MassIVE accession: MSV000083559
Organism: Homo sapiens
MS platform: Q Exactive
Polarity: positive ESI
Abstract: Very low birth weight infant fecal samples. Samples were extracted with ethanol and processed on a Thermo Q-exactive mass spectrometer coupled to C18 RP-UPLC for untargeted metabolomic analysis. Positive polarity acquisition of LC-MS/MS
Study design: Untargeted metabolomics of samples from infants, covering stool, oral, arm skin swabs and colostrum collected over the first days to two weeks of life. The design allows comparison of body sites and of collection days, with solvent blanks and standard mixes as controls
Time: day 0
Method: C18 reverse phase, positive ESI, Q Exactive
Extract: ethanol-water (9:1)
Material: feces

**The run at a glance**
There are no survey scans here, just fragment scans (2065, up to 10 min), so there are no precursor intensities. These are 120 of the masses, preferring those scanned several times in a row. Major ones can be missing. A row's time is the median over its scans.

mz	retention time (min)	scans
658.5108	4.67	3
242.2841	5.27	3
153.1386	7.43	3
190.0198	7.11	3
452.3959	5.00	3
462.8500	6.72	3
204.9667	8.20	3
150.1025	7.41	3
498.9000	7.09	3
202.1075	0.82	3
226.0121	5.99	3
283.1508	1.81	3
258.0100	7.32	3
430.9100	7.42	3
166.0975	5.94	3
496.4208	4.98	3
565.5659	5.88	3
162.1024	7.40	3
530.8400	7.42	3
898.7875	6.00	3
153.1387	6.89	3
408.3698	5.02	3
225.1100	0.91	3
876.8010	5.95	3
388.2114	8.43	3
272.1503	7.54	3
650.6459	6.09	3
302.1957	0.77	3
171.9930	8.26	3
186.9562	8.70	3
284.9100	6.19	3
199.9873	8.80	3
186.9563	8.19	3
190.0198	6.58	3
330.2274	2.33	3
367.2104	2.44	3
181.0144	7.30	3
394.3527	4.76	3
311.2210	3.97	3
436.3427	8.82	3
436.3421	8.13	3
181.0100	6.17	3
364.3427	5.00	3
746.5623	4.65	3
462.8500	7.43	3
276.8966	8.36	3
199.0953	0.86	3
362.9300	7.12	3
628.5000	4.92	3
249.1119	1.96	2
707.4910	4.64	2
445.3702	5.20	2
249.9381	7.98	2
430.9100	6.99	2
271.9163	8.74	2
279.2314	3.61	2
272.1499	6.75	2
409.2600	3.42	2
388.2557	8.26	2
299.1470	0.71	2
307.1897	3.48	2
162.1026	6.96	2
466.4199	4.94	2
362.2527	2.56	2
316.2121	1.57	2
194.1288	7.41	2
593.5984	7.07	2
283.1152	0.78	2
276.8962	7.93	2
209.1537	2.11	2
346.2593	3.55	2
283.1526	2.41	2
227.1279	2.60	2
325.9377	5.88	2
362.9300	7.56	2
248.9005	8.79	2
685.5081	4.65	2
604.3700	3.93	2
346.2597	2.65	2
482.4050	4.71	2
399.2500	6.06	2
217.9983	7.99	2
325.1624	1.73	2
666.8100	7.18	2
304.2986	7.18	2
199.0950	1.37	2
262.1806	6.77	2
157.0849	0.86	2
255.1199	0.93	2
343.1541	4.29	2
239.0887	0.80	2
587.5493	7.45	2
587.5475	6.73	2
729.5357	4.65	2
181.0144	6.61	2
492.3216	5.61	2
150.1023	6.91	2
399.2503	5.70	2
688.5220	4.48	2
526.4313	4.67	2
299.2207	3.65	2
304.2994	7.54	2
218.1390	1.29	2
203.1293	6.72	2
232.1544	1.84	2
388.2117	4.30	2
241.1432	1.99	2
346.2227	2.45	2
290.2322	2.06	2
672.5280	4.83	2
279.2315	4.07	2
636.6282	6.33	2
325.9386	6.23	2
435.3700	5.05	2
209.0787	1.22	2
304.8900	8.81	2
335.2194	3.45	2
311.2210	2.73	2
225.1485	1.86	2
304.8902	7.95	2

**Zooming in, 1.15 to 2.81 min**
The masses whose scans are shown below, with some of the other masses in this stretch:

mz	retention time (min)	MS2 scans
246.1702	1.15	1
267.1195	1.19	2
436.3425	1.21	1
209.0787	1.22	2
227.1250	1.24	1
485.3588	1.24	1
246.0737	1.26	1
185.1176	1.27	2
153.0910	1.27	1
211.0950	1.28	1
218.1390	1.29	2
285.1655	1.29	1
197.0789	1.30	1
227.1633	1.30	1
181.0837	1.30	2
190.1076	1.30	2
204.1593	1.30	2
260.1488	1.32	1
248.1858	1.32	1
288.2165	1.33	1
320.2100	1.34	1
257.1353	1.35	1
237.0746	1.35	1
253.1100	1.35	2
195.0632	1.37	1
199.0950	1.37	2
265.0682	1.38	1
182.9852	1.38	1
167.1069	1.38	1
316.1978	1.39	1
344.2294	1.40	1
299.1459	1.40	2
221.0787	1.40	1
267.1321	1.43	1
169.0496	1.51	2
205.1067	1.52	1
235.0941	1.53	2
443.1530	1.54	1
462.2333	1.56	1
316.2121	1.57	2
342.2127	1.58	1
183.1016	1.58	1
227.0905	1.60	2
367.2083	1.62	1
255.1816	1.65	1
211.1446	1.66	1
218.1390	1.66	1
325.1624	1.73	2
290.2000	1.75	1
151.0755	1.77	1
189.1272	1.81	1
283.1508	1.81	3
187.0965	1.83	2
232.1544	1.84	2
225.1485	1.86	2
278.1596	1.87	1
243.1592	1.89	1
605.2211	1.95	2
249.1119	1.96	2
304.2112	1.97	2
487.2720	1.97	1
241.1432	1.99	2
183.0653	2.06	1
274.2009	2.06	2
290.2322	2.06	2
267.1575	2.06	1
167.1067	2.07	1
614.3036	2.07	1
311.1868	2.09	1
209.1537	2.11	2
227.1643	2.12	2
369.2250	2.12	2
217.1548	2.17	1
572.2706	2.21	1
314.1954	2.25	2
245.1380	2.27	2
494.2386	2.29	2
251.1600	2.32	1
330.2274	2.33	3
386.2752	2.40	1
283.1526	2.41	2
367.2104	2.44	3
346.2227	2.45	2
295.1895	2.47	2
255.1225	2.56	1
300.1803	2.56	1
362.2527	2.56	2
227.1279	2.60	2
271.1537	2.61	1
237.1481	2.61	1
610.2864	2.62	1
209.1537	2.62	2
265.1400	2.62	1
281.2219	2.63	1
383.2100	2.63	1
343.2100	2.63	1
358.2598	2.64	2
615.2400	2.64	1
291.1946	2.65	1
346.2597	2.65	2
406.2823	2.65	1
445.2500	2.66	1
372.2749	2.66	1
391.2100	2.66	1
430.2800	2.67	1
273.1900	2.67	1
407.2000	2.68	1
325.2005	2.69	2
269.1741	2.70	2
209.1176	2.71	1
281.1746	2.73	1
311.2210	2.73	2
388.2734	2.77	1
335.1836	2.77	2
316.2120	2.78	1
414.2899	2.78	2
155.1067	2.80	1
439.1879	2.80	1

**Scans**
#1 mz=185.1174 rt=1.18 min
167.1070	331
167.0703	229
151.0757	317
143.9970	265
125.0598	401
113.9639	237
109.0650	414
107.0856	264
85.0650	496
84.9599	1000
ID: Likely formula C10H16O3 ([M+H]+, ion C10H17O3+).
Annotated peaks:
  85.0650 C5H9O+ (loss of C5H8O2)
  107.0856 C8H11+ (loss of C2H6O3)
  109.0650 C7H9O+ (loss of C3H8O2)
  125.0598 C7H9O2+ (loss of C3H8O)
  151.0757 C9H11O2+
  167.1070 C10H15O2+ (loss of H2O)

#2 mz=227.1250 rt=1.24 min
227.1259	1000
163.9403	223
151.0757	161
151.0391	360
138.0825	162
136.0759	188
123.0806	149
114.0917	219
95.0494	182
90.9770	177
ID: Ion formula probably C10H20NaO4+. The call may need more than this one scan.

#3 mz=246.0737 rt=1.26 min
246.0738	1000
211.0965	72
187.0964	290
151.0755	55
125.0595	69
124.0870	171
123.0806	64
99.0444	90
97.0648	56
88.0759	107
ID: Ion formula probably C11H13NNaO4+. This scan alone may not settle the call.
Annotated peaks:
  88.0759 C4H10NO+ (loss of C7H3NaO3)
  97.0648 C6H9O+ (loss of C5H4NNaO3)
  99.0444 C5H7O2+ (loss of C6H6NNaO2)
  123.0806 C8H11O+ (loss of C3H2NNaO3)
  125.0595 C7H9O2+ (loss of C4H4NNaO2)
  151.0755 C9H11O2+ (loss of C2H2NNaO2)
  246.0738 C11H13NNaO4+ precursor

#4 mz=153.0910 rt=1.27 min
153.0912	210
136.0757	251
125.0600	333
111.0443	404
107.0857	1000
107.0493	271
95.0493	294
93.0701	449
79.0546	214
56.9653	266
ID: Likely formula C9H12O2 ([M+H]+, ion C9H13O2+).
Annotated peaks:
  79.0546 C6H7+ (loss of C3H6O2)
  93.0701 C7H9+ (loss of C2H4O2)
  95.0493 C6H7O+ (loss of C3H6O)
  107.0493 C7H7O+ (loss of C2H6O)
  107.0857 C8H11+ (loss of CH2O2)
  111.0443 C6H7O2+ (loss of C3H6)
  125.0600 C7H9O2+ (loss of C2H4)
  153.0912 C9H13O2+ precursor

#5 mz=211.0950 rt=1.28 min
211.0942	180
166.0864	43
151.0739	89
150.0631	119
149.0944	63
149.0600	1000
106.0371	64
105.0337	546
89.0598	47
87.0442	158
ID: Ion formula probably C11H15O4+. This scan alone may not settle the call.
Annotated peaks:
  87.0442 C4H7O2+ (loss of C7H8O2)
  89.0598 C4H9O2+ (loss of C7H6O2)
  105.0337 C7H5O+ (loss of C4H10O3)
  149.0600 C9H9O2+ (loss of C2H6O2)
  211.0942 C11H15O4+ precursor
Structure candidates for C11H14O4 [M+H]+, most likely first:
  2-(2-Hydroxyethoxy)ethyl benzoate, O=C(OCCOCCO)c1ccccc1 0.31
  not listed 0.69

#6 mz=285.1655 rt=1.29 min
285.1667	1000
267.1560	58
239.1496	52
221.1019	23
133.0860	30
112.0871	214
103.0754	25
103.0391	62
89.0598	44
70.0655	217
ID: Mass differences fit H2O to 267.1560. Low-mass fragments fit 103.0391 C4H7O3+, 89.0598 C4H9O2+, 70.0655 C4H8N+. Possible markers: 89.0598 (polyethylene glycol unit), 70.0655 (proline immonium). No formula scored well. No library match.

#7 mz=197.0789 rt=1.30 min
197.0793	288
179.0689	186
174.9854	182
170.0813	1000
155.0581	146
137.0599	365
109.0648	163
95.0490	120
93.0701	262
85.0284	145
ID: Ion formula probably C8H14NaO4+. This scan alone may not settle the call.

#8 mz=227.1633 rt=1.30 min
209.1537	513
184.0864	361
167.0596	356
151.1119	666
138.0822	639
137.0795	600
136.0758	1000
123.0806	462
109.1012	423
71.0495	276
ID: Likely formula C13H22O3 ([M+H]+, ion C13H23O3+).
Annotated peaks:
  71.0495 C4H7O+ (loss of C9H16O2)
  109.1012 C8H13+ (loss of C5H10O3)
  123.0806 C8H11O+ (loss of C5H12O2)
  151.1119 C10H15O+ (loss of C3H8O2)
  209.1537 C13H21O2+ (loss of H2O)

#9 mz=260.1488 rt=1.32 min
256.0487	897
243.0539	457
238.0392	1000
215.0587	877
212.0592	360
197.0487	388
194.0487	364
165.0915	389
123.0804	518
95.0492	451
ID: Ion formula probably C12H22NO5+.

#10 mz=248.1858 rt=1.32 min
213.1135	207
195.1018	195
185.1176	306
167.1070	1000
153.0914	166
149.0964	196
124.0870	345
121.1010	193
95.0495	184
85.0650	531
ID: Likely formula C12H22O4 ([M+NH4]+, ion C12H26NO4+).
Annotated peaks:
  85.0650 C5H9O+ (loss of C7H17NO3)
  95.0495 C6H7O+
  121.1010 C9H13+
  149.0964 C10H13O+
  153.0914 C9H13O2+
  167.1070 C10H15O2+
  185.1176 C10H17O3+

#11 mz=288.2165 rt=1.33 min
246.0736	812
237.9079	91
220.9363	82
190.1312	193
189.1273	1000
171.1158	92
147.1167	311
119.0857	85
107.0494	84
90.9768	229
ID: Ion formula probably C15H30NO4+. This scan alone may not settle the call.
Annotated peaks:
  107.0494 C7H7O+
  119.0857 C9H11+
  147.1167 C11H15+
  189.1273 C13H17O+

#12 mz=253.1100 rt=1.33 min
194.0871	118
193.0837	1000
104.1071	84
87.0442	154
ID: Low-mass fragments fit 87.0442 C4H7O2+. No formula scored well. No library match.

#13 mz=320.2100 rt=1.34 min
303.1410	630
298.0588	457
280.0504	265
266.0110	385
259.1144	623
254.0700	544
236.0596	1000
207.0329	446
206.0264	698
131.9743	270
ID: No formula scored well. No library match.

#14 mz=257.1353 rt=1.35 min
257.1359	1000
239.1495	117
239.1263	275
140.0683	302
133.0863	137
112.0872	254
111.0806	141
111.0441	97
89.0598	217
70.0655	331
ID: Low-mass fragments fit 133.0863 C6H13O3+, 89.0598 C4H9O2+. Possible markers: 133.0863 (polyethylene glycol unit), 89.0598 (polyethylene glycol unit). No formula scored well. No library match.

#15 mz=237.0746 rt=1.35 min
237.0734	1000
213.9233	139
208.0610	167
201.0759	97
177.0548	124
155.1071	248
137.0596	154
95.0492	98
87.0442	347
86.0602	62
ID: Likely formula C10H14O5 ([M+Na]+, ion C10H14NaO5+). This scan alone may not settle the call.
Annotated peaks:
  87.0442 C4H7O2+ (loss of C6H7NaO3)
  95.0492 C6H7O+ (loss of C4H7NaO4)
  137.0596 C8H9O2+ (loss of C2H5NaO3)
  177.0548 C10H9O3+
  201.0759 C9H13O5+ (loss of CHNa)
  237.0734 C10H14NaO5+ precursor

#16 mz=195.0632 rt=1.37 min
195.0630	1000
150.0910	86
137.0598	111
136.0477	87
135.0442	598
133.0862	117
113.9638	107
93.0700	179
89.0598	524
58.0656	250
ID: Ion formula probably C8H12NaO4+. This scan alone may not settle the call.
Annotated peaks:
  89.0598 C4H9O2+ (loss of C4H3NaO2)
  93.0700 C7H9+ (loss of CH3NaO4)
  135.0442 C8H7O2+
  137.0598 C8H9O2+
  195.0630 C8H12NaO4+ precursor

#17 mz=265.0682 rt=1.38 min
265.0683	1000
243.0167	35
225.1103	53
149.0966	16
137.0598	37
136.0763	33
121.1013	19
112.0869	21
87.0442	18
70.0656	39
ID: Low-mass fragments fit 87.0442 C4H7O2+, 70.0656 C4H8N+. Possible markers: 70.0656 (proline immonium). No formula scored well. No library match.

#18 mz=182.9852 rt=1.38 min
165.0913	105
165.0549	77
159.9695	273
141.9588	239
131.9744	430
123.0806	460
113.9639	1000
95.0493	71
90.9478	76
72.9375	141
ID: Reads as iron adduct ion (FeC5H7N2O2+). This scan alone may not settle the call.

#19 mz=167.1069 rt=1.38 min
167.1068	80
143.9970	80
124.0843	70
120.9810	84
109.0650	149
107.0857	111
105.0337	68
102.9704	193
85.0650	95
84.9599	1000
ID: Likely formula C10H14O2 ([M+H]+, ion C10H15O2+). Much of the strong signal is not assigned to this ion.

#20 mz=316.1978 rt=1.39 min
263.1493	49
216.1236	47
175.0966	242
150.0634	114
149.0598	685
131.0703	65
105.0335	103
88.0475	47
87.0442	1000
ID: Low-mass fragments fit 87.0442 C4H7O2+. No formula scored well. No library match.

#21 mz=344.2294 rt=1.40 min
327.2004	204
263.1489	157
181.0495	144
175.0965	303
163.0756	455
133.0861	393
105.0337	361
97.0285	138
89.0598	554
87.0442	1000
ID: Likely heptaethylene glycol, OCCOCCOCCOCCOCCOCCOCCO (C14H30O8, [M+NH4]+).
Annotated peaks:
  87.0442 C4H7O2+
  89.0598 C4H9O2+
  97.0285 C5H5O2+
  105.0337 C7H5O+
  133.0861 C6H13O3+
  163.0756 C10H11O2+
  175.0965 C8H15O4+
  263.1489 C12H23O6+
  327.2004 C14H31O8+ (loss of NH3)
Structure candidates for C14H30O8 [M+NH4]+, most likely first:
  heptaethylene glycol, OCCOCCOCCOCCOCCOCCOCCO 0.71
  not listed 0.29

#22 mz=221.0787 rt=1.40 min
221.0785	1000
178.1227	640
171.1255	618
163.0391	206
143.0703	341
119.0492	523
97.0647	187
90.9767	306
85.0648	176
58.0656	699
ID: Likely formula C10H14O4 ([M+Na]+, ion C10H14NaO4+).

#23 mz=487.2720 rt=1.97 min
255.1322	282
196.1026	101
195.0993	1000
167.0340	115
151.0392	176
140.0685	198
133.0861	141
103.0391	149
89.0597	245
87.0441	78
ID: Low-mass fragments fit 103.0391 C4H7O3+, 89.0597 C4H9O2+, 87.0441 C4H7O2+. Possible markers: 89.0597 (polyethylene glycol unit). No formula scored well. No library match.

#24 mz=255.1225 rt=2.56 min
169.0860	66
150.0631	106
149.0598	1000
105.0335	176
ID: Likely 2-[2-(2-hydroxyethoxy)ethoxy]ethyl benzoate, O=C(OCCOCCOCCO)c1ccccc1 (C13H18O5, [M+H]+). Likely class: Benzene and substituted derivatives.
Annotated peaks:
  105.0335 C7H5O+ benzoyl
  149.0598 C9H9O2+ (loss of C4H10O3)
  169.0860 C9H13O3+ (loss of C4H6O2)
Structure candidates for C13H18O5 [M+H]+, most likely first:
  2-[2-(2-hydroxyethoxy)ethoxy]ethyl benzoate, O=C(OCCOCCOCCO)c1ccccc1 0.79
  not listed 0.21

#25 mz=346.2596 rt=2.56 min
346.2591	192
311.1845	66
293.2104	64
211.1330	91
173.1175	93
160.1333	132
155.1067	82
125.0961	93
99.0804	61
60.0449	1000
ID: Ion formula probably C18H36NO5+. This scan alone may not settle the call.
Annotated peaks:
  99.0804 C6H11O+
  125.0961 C8H13O+
  155.1067 C9H15O2+ (loss of C9H21NO3)
  160.1333 C8H18NO2+ (loss of C10H18O3)
  173.1175 C9H17O3+ (loss of C9H19NO2)
  293.2104 C18H29O3+ (loss of 2 H2O + NH3)
  346.2591 C18H36NO5+ precursor

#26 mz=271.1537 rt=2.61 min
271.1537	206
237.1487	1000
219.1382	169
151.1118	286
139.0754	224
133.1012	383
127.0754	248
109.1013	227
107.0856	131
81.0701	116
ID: Ion formula probably C14H23O5+. This scan alone may not settle the call.
Annotated peaks:
  81.0701 C6H9+ (loss of C8H14O5)
  107.0856 C8H11+ (loss of C6H12O5)
  109.1013 C8H13+ (loss of C6H10O5)
  127.0754 C7H11O2+ (loss of C7H12O3)
  133.1012 C10H13+ (loss of C4H10O5)
  139.0754 C8H11O2+ (loss of C6H12O3)
  151.1118 C10H15O+ (loss of C4H8O4)
  271.1537 C14H23O5+ precursor

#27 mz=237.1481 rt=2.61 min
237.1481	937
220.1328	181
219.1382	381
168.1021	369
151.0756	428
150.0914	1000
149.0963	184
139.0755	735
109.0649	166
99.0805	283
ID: Likely formula C14H20O3 ([M+H]+, ion C14H21O3+).
Annotated peaks:
  99.0805 C6H11O+ (loss of C8H10O2)
  109.0649 C7H9O+ (loss of C7H12O2)
  139.0755 C8H11O2+ (loss of C6H10O)
  149.0963 C10H13O+ (loss of C4H8O2)
  151.0756 C9H11O2+ (loss of C5H10O)
  219.1382 C14H19O2+ (loss of H2O)
  237.1481 C14H21O3+ precursor

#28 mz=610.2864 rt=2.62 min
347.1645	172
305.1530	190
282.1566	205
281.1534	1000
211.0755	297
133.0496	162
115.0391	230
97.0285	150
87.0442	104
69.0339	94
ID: Tentatively Aceroside III, OCC1(O)COC(OCC2OC(OC3CCCCc4ccc(O)c(c4)Oc4ccc(cc4)CC3)C(O)C(O)C2O)C1O or a related isomer (C30H40O12, [M+NH4]+).
Annotated peaks:
  69.0339 C4H5O+
  87.0442 C4H7O2+
  97.0285 C5H5O2+
  115.0391 C5H7O3+
  133.0496 C5H9O4+
  211.0755 C14H11O2+
  281.1534 C19H21O2+
  305.1530 C21H21O2+
Structure candidates for C30H40O12 [M+NH4]+, most likely first:
  Aceroside III, OCC1(O)COC(OCC2OC(OC3CCCCc4ccc(O)c(c4)Oc4ccc(cc4)CC3)C(O)C(O)C2O)C1O 0.34
  OCC1(O)COC(OCC2OC(OC3CCCCc4ccc(O)c(c4)Oc4cccc(c4)CC3)C(O)C(O)C2O)C1O 0.13
  not listed 0.53

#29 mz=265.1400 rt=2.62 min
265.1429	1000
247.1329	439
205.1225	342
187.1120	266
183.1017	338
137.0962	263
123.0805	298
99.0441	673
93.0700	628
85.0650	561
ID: Low-mass fragments fit 93.0700 C7H9+. Tentative formulas, best first: C10H21N2O6+, score 0.29. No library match.

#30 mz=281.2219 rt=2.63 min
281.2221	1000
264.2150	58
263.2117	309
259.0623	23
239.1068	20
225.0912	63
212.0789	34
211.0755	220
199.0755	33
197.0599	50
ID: Composition C16H29N2O2+; not identified further. This scan alone may not settle the call.

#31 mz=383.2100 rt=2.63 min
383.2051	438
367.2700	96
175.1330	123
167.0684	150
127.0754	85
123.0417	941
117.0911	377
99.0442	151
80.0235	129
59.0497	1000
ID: Low-mass fragments fit 80.0235 C3H2N3+, 59.0497 C3H7O+. No formula scored well. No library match.

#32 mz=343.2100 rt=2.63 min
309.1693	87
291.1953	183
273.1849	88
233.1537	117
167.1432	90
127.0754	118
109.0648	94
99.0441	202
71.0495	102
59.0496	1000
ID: Ion formula probably C18H31O6+.
Annotated peaks:
  59.0496 C3H7O+
  71.0495 C4H7O+
  99.0441 C5H7O2+
  109.0648 C7H9O+
  127.0754 C7H11O2+
  167.1432 C11H19O+ (loss of C7H12O5)
  233.1537 C15H21O2+
  309.1693 C17H25O5+

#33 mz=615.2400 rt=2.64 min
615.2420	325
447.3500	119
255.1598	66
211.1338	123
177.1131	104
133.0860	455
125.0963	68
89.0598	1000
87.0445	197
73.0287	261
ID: Comes out with scan 28, and together they fit one molecule, C30H40O12, as [M+NH4]+ there and [M+Na]+ here. So this ion is probably C30H40NaO12+.
Annotated peaks:
  73.0287 C3H5O2+
  87.0445 C4H7O2+
  89.0598 C4H9O2+
  125.0963 C8H13O+
  133.0860 C6H13O3+
  177.1131 C8H17O4+
  211.1338 C12H19O3+
  255.1598 C14H23O4+
  615.2420 C30H40NaO12+ precursor

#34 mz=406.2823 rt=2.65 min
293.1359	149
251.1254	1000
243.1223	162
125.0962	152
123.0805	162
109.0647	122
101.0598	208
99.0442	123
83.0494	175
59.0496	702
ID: Ion formula probably C20H40NO7+. This scan alone may not settle the call.
Annotated peaks:
  59.0496 C3H7O+
  83.0494 C5H7O+
  99.0442 C5H7O2+
  101.0598 C5H9O2+
  109.0647 C7H9O+
  123.0805 C8H11O+
  125.0962 C8H13O+

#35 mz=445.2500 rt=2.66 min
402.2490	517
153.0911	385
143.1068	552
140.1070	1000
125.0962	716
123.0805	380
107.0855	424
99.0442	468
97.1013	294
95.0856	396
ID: Low-mass fragments fit 107.0855 C8H11+, 97.1013 C7H13+, 95.0856 C7H11+. Tentative formulas, best first: C28H33N2O3+, score 0.12. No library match.

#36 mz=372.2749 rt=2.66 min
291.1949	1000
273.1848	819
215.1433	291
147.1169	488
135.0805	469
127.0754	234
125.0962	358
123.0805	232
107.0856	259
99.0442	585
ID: Likely formula C20H34O5 ([M+NH4]+, ion C20H38NO5+). This scan alone may not settle the call.
Annotated peaks:
  99.0442 C5H7O2+
  107.0856 C8H11+
  123.0805 C8H11O+
  125.0962 C8H13O+
  127.0754 C7H11O2+
  135.0805 C9H11O+
  147.1169 C11H15+
  273.1848 C18H25O2+
  291.1949 C18H27O3+

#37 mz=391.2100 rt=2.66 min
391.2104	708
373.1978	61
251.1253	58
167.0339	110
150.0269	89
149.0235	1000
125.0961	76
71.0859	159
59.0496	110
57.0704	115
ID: Ion formula probably C20H32NaO6+.
Annotated peaks:
  57.0704 C4H9+
  59.0496 C3H7O+
  71.0859 C5H11+
  125.0961 C8H13O+
  149.0235 C8H5O3+
  167.0339 C8H7O4+
  251.1253 C12H20NaO4+ (loss of C8H12O2)
  373.1978 C20H30NaO5+ (loss of H2O)
  391.2104 C20H32NaO6+ precursor

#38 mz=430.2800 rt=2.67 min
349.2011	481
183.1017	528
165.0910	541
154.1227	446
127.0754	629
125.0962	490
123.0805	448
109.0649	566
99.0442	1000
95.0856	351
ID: Composition C22H40NO7+; not identified further. This scan alone may not settle the call.
Annotated peaks:
  95.0856 C7H11+
  99.0442 C5H7O2+
  109.0649 C7H9O+
  123.0805 C8H11O+
  125.0962 C8H13O+
  127.0754 C7H11O2+
  154.1227 C9H16NO+
  165.0910 C10H13O2+
  183.1017 C10H15O3+
  349.2011 C20H29O5+

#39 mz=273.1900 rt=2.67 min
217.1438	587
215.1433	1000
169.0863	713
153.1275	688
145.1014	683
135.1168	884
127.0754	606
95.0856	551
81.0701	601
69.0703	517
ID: Low-mass fragments fit 95.0856 C7H11+, 81.0701 C6H9+, 69.0703 C5H9+. No formula scored well. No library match.

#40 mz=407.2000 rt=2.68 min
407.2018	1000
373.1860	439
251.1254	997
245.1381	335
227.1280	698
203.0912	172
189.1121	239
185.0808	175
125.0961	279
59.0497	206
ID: Low-mass fragments fit 59.0497 C3H7O+. No formula scored well. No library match.

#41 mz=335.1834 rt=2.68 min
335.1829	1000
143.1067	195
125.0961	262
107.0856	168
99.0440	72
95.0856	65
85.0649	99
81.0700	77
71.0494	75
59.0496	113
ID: Ion formula probably C17H28NaO5+. This scan alone may not settle the call.
Annotated peaks:
  59.0496 C3H7O+
  71.0494 C4H7O+
  81.0700 C6H9+
  85.0649 C5H9O+
  95.0856 C7H11+
  99.0440 C5H7O2+
  107.0856 C8H11+
  125.0961 C8H13O+
  143.1067 C8H15O2+ (loss of C9H13NaO3)
  335.1829 C17H28NaO5+ precursor

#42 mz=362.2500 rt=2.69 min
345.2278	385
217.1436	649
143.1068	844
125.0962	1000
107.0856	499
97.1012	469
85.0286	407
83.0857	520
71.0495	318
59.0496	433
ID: Low-mass fragments fit 107.0856 C8H11+, 97.1012 C7H13+, 85.0286 C4H5O2+, 83.0857 C6H11+, 71.0495 C4H7O+, 59.0496 C3H7O+. No formula scored well. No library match.

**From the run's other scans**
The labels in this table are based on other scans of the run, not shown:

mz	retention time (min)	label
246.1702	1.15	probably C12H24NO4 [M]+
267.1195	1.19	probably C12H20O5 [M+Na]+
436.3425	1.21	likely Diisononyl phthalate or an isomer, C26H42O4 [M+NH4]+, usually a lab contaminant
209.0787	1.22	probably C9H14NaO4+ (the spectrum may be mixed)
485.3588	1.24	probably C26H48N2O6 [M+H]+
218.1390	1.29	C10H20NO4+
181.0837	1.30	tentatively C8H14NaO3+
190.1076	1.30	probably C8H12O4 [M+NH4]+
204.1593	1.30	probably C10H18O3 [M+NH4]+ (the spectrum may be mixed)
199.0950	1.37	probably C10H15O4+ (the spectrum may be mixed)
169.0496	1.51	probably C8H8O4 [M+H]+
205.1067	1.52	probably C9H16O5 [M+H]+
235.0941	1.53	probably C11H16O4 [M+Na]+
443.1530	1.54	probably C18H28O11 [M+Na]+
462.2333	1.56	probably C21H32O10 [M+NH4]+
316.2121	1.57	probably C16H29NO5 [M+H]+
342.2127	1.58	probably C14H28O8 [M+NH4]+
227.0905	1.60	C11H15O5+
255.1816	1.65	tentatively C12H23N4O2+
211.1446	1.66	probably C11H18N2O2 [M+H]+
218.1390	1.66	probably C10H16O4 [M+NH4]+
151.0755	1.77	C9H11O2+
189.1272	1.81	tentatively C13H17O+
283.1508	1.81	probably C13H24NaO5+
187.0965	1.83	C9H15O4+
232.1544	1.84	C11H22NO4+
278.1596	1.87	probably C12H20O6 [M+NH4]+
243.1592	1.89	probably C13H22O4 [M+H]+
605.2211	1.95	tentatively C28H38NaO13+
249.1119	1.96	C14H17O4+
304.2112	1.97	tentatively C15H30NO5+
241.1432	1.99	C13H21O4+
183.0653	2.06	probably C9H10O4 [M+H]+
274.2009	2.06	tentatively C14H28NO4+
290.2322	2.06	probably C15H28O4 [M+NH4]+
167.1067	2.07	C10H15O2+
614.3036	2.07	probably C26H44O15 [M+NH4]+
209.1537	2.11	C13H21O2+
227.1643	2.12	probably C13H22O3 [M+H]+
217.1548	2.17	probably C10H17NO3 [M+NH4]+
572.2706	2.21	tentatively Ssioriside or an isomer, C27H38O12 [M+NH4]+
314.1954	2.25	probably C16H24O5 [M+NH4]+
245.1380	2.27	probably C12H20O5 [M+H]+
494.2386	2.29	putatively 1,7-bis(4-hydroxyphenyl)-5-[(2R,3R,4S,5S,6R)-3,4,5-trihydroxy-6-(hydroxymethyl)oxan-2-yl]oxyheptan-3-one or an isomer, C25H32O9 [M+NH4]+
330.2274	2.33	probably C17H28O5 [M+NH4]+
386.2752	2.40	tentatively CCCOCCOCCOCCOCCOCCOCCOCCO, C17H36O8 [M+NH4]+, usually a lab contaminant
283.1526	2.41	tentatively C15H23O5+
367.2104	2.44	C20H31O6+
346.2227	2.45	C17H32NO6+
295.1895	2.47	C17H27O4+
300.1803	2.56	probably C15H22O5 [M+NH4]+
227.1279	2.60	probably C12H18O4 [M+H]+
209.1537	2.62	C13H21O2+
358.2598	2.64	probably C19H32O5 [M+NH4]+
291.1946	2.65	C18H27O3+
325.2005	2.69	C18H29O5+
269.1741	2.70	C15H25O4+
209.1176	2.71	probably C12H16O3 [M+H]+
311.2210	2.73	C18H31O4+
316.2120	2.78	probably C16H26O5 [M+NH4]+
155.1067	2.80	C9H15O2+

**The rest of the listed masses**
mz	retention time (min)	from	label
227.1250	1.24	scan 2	tentatively C10H20NaO4+
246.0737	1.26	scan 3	tentatively C11H13NNaO4+
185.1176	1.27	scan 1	probably C10H16O3 [M+H]+
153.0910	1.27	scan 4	probably C9H12O2 [M+H]+
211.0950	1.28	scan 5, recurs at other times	tentatively C11H15O4+ (perhaps background, or a peak's tail)
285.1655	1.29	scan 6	no label
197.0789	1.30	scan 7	tentatively C8H14NaO4+
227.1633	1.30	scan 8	probably C13H22O3 [M+H]+
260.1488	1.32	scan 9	tentatively C12H22NO5+
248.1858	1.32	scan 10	probably C12H22O4 [M+NH4]+
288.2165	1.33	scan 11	tentatively C15H30NO4+
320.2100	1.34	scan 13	no label
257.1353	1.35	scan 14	no label
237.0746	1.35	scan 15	probably C10H14O5 [M+Na]+
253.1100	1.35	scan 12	no label
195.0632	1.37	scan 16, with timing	probably [M+Na]+ of the molecule that gives 190.1076 (C8H12O4)
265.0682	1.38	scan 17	no label
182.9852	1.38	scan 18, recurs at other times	probably an iron adduct ion (perhaps background, or a peak's tail)
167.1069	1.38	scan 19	probably C10H14O2 [M+H]+ (the spectrum may be mixed)
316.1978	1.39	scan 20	no label
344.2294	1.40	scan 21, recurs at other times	likely heptaethylene glycol, C14H30O8 [M+NH4]+, usually a lab contaminant (perhaps background, or a peak's tail)
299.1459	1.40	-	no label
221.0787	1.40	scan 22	probably C10H14O4 [M+Na]+
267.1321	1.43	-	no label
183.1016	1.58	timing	probably [M+H-H2O]+ of the molecule that gives 218.1390 (C10H16O4)
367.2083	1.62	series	probably an ethoxylated polymer, one of a series with steps of C2H4O
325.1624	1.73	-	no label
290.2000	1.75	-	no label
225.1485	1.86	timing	probably [M+H-H2O]+ of the molecule that gives 243.1592 (C13H22O4)
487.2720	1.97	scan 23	no label
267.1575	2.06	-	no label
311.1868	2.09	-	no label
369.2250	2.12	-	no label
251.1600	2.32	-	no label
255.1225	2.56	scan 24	likely 2-[2-(2-hydroxyethoxy)ethoxy]ethyl benzoate, C13H18O5 [M+H]+, usually a lab contaminant
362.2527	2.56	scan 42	no label
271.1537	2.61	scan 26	tentatively C14H23O5+
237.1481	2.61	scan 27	probably C14H20O3 [M+H]+
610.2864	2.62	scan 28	tentatively Aceroside III or an isomer, C30H40O12 [M+NH4]+
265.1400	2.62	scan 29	no label
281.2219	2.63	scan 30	probably C16H29N2O2+
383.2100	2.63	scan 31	no label
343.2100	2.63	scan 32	tentatively C18H31O6+
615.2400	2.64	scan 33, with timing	probably [M+Na]+ of the molecule that gives 610.2864 (tentatively Aceroside III or an isomer)
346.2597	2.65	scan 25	tentatively C18H36NO5+
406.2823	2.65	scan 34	tentatively C20H40NO7+
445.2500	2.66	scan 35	no label
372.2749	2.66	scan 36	probably C20H34O5 [M+NH4]+
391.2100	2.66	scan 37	tentatively C20H32NaO6+
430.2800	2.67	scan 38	probably C22H40NO7+
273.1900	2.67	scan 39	no label
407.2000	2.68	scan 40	no label
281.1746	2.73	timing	probably [M+H-H2O]+ of the molecule that gives 316.2120 (C16H26O5)
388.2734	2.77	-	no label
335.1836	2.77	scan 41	tentatively C17H28NaO5+
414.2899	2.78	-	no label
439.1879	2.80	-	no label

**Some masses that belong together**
- At 1.30 min, 2 masses probably come from one molecule, C8H12O4: 190.1076 [M+NH4]+ and 195.0632 [M+Na]+.
- At 1.66 min, 2 masses probably come from one molecule, C10H16O4: 218.1390 [M+NH4]+ and 183.1016 [M+H-H2O]+.
- At 1.89 min, 2 masses probably come from one molecule, C13H22O4: 243.1592 [M+H]+ and 225.1485 [M+H-H2O]+.
- At 2.62 min, 2 masses probably come from one molecule, tentatively Aceroside III or an isomer (C30H40O12): 610.2864 [M+NH4]+ and 615.2400 [M+Na]+.
- At 2.78 min, 2 masses probably come from one molecule, C16H26O5: 316.2120 [M+NH4]+ and 281.1746 [M+H-H2O]+.